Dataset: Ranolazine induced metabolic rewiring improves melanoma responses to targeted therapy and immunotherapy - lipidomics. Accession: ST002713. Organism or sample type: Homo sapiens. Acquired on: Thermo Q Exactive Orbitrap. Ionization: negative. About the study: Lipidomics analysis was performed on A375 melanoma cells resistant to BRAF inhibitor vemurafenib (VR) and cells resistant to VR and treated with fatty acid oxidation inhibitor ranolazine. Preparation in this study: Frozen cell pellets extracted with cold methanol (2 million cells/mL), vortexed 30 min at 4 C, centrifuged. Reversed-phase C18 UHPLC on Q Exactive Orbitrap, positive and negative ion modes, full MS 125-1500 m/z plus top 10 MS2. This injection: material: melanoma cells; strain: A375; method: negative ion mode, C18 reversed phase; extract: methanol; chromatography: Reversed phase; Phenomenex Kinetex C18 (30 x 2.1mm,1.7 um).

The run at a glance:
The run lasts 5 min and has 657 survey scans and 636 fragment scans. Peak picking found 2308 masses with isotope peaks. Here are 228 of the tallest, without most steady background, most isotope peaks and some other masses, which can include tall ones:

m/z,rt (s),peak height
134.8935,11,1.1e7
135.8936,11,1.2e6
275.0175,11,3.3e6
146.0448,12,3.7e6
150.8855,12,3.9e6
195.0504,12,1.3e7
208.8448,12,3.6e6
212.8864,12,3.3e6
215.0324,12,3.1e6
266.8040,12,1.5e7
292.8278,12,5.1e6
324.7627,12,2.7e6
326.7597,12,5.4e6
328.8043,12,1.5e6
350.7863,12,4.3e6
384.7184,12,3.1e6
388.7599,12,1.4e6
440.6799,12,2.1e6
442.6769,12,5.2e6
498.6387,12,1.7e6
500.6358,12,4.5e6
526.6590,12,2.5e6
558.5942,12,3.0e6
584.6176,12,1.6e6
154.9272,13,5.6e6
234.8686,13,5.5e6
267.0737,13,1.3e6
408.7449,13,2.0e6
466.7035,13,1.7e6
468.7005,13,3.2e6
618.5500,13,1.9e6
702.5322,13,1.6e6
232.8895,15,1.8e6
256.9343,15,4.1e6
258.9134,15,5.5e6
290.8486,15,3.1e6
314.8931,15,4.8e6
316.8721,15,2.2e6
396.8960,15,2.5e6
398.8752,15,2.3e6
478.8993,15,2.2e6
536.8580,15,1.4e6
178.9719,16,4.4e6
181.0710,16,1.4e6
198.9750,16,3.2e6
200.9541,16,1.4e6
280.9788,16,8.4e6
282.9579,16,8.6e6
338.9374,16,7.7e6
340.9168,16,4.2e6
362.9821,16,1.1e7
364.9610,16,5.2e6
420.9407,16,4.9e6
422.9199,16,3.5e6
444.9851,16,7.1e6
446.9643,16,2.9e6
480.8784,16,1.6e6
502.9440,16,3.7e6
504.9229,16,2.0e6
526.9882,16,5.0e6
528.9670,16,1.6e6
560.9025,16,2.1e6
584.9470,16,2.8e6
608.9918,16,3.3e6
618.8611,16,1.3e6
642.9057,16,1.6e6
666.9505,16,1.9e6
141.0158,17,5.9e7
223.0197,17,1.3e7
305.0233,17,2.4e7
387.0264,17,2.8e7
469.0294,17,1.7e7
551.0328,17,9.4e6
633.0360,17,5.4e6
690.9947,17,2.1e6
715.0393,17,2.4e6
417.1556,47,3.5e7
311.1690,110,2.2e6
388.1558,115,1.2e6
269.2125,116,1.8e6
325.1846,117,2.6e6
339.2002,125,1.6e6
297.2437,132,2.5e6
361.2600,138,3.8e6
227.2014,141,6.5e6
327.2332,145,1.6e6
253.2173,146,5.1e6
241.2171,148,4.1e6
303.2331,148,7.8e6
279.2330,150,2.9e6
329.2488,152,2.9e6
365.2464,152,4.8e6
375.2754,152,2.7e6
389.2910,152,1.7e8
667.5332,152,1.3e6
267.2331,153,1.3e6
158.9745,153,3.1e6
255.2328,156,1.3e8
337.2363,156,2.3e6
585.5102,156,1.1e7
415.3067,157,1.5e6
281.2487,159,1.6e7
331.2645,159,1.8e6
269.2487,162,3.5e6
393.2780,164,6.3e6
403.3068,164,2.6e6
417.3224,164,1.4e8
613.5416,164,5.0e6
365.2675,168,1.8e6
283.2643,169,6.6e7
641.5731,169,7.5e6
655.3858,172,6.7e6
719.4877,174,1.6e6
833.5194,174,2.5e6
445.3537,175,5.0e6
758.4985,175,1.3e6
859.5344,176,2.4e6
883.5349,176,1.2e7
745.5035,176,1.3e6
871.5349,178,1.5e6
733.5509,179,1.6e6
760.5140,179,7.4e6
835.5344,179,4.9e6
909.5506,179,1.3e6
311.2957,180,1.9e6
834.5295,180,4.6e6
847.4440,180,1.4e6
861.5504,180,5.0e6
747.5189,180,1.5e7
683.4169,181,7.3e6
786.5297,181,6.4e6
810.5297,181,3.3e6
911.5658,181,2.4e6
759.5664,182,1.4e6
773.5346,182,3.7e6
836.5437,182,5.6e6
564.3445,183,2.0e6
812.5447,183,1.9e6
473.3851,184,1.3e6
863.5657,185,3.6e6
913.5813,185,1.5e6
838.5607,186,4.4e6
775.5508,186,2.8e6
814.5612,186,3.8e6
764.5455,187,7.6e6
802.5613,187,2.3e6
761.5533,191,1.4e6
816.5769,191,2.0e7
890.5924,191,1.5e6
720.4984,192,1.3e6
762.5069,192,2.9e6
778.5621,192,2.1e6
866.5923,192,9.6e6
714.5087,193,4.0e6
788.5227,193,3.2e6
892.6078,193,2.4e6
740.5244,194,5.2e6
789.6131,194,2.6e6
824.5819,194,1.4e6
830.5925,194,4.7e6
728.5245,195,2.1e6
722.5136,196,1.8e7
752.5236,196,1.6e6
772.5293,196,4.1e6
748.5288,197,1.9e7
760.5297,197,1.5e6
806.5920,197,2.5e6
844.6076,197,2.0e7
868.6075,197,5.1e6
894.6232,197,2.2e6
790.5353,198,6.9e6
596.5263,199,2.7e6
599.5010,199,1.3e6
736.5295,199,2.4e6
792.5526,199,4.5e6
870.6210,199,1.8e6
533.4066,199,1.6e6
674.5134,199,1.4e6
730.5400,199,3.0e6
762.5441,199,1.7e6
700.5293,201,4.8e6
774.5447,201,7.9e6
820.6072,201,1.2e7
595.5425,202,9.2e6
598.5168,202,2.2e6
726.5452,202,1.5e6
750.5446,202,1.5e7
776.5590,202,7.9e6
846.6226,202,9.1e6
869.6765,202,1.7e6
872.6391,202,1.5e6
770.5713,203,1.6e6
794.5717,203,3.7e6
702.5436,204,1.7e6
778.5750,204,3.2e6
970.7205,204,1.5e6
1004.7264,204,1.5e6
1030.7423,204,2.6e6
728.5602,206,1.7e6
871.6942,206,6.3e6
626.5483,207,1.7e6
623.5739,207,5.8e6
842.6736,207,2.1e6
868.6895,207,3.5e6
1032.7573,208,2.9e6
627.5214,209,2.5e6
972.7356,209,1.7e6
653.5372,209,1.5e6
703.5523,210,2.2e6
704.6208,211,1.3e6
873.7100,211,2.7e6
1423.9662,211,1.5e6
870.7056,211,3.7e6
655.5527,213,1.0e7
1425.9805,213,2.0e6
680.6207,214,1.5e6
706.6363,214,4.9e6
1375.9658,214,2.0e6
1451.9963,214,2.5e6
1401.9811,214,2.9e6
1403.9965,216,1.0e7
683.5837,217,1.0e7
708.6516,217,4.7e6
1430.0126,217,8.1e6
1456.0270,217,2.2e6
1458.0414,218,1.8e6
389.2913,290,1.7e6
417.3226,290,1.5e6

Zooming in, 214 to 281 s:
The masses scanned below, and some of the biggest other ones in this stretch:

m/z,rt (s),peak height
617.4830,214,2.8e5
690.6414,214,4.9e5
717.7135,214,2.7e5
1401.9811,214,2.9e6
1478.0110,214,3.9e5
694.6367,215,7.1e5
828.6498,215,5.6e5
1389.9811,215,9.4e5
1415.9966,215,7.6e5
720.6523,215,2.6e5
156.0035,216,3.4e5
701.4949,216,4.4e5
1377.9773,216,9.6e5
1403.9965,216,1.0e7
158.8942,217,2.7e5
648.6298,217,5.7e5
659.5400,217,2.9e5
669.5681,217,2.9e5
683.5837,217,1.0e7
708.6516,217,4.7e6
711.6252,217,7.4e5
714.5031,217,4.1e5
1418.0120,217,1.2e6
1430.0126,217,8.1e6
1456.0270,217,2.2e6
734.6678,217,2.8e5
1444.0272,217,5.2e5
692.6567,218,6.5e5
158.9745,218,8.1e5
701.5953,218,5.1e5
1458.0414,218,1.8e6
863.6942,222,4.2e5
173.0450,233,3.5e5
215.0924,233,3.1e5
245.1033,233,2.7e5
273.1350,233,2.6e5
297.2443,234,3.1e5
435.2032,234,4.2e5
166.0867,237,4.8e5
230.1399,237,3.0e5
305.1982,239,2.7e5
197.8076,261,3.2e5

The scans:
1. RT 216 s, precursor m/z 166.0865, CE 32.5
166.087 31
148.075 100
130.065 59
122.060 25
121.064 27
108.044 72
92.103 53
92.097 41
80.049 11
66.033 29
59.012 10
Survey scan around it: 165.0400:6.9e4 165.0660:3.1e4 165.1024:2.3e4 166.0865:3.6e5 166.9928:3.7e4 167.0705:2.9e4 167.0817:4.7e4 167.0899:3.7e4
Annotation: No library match. Formula: undetermined. Neutral losses: H2O to 148.075, 2 H2O to 130.065, CH3NO to 121.064.

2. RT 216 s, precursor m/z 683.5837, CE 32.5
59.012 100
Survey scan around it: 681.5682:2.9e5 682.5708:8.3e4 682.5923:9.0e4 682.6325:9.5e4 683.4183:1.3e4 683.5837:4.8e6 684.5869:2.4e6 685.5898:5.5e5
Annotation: Tentative composition C41H79O7-. A better scan would help confirm this.

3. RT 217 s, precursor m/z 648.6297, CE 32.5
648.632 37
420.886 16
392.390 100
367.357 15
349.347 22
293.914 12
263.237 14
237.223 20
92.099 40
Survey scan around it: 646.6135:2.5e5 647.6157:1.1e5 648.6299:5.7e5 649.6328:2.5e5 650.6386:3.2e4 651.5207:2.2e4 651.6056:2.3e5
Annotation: Likely the lipid Cer 42:1;O2 (C42H83NO3, [M-H]-). (p = 0.86).
Annotated peaks:
237.223: C16H29O-
349.347: C24H45O-
367.357: C24H47O2-
392.390: C26H50NO-
648.632: C42H82NO3- precursor

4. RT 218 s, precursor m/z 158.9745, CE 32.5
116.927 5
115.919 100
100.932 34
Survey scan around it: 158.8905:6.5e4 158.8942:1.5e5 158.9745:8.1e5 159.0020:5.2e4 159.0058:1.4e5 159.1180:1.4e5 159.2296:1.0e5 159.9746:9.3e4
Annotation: Likely inorganic or metal-containing ion. (p = 0.80) The spectrum may be mixed.

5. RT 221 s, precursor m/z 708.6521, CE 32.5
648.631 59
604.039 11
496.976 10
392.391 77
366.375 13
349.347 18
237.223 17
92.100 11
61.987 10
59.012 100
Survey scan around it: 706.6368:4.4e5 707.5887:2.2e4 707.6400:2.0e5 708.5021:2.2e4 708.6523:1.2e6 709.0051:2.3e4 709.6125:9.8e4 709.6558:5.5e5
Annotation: Elutes with scan 3, and together they fit one molecule, C42H83NO3, as [M-H]- there and [M+CH3COO]- here. The ion is then C44H86NO5-.

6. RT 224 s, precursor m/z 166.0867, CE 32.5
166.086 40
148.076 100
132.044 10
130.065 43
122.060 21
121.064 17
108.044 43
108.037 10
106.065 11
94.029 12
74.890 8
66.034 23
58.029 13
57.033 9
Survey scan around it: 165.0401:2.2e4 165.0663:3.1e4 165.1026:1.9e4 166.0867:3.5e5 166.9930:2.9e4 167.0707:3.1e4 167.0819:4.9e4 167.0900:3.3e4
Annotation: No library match. Formula: undetermined. Neutral losses: H2O to 148.076, 2 H2O to 130.065, CH3NO to 121.064, C2H4O2 to 106.065.

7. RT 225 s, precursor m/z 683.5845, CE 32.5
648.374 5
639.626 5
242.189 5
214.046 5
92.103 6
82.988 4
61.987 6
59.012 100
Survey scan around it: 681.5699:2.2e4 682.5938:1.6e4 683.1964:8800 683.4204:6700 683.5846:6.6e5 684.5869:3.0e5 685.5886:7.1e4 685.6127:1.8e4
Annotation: Tentative composition C41H79O7-. A better scan would help confirm this.

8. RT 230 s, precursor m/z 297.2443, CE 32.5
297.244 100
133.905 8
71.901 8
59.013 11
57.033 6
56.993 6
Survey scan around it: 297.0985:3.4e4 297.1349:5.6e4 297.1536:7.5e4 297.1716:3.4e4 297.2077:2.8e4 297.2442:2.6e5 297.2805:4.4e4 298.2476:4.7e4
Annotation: Tentative composition C18H33O3-. A better scan would help confirm this. The spectrum may be mixed.

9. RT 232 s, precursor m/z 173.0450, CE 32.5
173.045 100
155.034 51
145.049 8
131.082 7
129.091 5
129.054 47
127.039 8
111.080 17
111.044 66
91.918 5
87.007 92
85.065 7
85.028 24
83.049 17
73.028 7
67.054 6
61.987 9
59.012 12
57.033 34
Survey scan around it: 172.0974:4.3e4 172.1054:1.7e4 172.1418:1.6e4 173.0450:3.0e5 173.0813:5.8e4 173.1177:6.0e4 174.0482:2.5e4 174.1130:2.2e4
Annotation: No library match. Formula: undetermined. Neutral losses: H2O to 155.034, CO2 to 129.054.

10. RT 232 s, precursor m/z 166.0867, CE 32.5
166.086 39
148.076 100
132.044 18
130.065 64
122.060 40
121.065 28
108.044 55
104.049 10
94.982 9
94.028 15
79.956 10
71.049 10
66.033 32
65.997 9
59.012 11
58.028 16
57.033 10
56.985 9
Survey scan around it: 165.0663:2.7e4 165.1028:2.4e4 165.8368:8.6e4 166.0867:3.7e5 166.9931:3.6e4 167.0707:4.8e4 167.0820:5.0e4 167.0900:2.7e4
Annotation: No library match. Formula: undetermined. Neutral losses: H2O to 148.076, 2 H2O to 130.065, CH3NO to 121.065.

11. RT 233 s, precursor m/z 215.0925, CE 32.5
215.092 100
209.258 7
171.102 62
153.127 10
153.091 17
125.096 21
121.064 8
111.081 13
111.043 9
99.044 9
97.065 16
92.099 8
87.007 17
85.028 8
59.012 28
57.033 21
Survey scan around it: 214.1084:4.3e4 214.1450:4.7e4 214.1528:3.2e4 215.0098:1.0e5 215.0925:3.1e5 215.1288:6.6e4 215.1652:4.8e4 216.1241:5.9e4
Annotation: Composition C10H15O5-; not identified further. A better scan would help confirm this. The spectrum may be mixed.

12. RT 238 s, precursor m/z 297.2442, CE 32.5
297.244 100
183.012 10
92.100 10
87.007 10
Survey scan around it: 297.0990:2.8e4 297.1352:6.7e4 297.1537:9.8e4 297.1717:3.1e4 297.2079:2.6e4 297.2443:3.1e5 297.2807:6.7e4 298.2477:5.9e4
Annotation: Tentative composition C18H33O3-. The spectrum may be mixed.

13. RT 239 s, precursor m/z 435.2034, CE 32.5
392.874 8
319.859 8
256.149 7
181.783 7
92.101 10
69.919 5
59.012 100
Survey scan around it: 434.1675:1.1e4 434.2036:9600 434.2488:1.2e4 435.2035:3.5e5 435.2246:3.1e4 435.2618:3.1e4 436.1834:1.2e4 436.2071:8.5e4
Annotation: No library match. Formula: undetermined.

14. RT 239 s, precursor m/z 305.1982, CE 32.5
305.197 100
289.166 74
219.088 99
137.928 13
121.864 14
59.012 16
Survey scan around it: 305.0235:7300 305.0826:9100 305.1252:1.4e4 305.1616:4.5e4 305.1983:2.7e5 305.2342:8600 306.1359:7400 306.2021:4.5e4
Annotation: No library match. Candidate ion formulas, none certain: C16H33OS2- 0.28.

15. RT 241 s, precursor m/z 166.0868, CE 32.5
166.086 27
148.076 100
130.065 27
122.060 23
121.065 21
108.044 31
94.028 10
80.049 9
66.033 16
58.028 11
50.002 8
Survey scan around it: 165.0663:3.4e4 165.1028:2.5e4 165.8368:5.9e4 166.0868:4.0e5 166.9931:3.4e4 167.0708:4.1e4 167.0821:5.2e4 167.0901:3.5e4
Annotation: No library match. Formula: undetermined. Neutral losses: H2O to 148.076, 2 H2O to 130.065, CH3NO to 121.065.

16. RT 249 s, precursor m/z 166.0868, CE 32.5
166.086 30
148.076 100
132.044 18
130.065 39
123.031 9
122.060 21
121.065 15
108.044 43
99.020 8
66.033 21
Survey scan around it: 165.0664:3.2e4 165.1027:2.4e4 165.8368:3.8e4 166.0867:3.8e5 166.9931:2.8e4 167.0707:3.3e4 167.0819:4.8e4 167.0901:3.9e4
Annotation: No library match. Formula: undetermined. Neutral losses: H2O to 148.076, 2 H2O to 130.065, CH3NO to 121.065.

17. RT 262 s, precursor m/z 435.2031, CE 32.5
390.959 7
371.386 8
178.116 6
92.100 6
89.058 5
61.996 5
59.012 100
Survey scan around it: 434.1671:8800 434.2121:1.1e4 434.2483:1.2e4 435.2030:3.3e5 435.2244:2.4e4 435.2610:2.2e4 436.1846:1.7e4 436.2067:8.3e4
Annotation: Tentative composition C23H31O8-.

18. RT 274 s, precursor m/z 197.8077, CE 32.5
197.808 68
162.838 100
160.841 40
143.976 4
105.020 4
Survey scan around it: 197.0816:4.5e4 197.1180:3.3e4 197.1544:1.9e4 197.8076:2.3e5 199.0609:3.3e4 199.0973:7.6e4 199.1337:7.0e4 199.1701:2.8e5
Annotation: Likely inorganic or metal-containing ion. (p = 0.65)

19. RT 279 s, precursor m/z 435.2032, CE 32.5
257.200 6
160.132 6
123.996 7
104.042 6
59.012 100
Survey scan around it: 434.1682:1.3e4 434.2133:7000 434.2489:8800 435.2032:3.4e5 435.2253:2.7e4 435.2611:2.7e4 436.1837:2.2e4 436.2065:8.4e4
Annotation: Tentative composition C23H31O8-.

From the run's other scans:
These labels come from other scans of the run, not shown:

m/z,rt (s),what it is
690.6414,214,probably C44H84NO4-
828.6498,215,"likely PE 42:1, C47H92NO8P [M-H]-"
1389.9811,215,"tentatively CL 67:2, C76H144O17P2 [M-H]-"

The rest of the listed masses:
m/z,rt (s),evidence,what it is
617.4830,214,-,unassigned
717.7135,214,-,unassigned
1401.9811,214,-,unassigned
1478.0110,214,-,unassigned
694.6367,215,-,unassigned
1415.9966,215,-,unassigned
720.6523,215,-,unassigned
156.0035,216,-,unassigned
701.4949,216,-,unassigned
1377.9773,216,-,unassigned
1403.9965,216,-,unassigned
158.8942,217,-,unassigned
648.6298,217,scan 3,"likely Cer 42:1;O2, C42H83NO3 [M-H]-"
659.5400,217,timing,probably [M+Cl]- of the molecule that gives 683.5837 (tentatively C39H76O5)
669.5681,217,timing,probably [M+HCOO]- of the molecule that gives 683.5837 (tentatively C39H76O5)
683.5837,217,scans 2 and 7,"tentatively C41H79O7-, which with 669.5681 and 659.5400 fits [M+CH3COO]- of C39H76O5"
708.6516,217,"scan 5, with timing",probably [M+CH3COO]- of the molecule that gives 648.6298 (likely Cer 42:1;O2)
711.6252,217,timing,probably [M+NO3]- of the molecule that gives 648.6298 (likely Cer 42:1;O2)
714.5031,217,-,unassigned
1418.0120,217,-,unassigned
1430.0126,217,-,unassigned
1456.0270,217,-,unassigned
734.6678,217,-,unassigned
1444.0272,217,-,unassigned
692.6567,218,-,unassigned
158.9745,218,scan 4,probably an inorganic or metal-containing ion
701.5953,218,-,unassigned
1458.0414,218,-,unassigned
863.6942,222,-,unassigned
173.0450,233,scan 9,unassigned
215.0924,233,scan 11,probably C10H15O5- (the spectrum may be mixed)
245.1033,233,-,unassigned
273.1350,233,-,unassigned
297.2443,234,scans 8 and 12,tentatively C18H33O3- (the spectrum may be mixed)
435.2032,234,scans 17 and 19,tentatively C23H31O8-
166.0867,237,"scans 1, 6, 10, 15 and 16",unassigned
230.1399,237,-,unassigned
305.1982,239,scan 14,unassigned
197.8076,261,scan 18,probably an inorganic or metal-containing ion

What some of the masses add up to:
- At 217 s, 3 masses probably come from one molecule, likely Cer 42:1;O2 (C42H83NO3): 648.6298 [M-H]-, 708.6516 [M+CH3COO]- and 711.6252 [M+NO3]-.
- At 217 s, 3 masses probably come from one molecule, C39H76O5: 683.5837 [M+CH3COO]-, 669.5681 [M+HCOO]- and 659.5400 [M+Cl]-.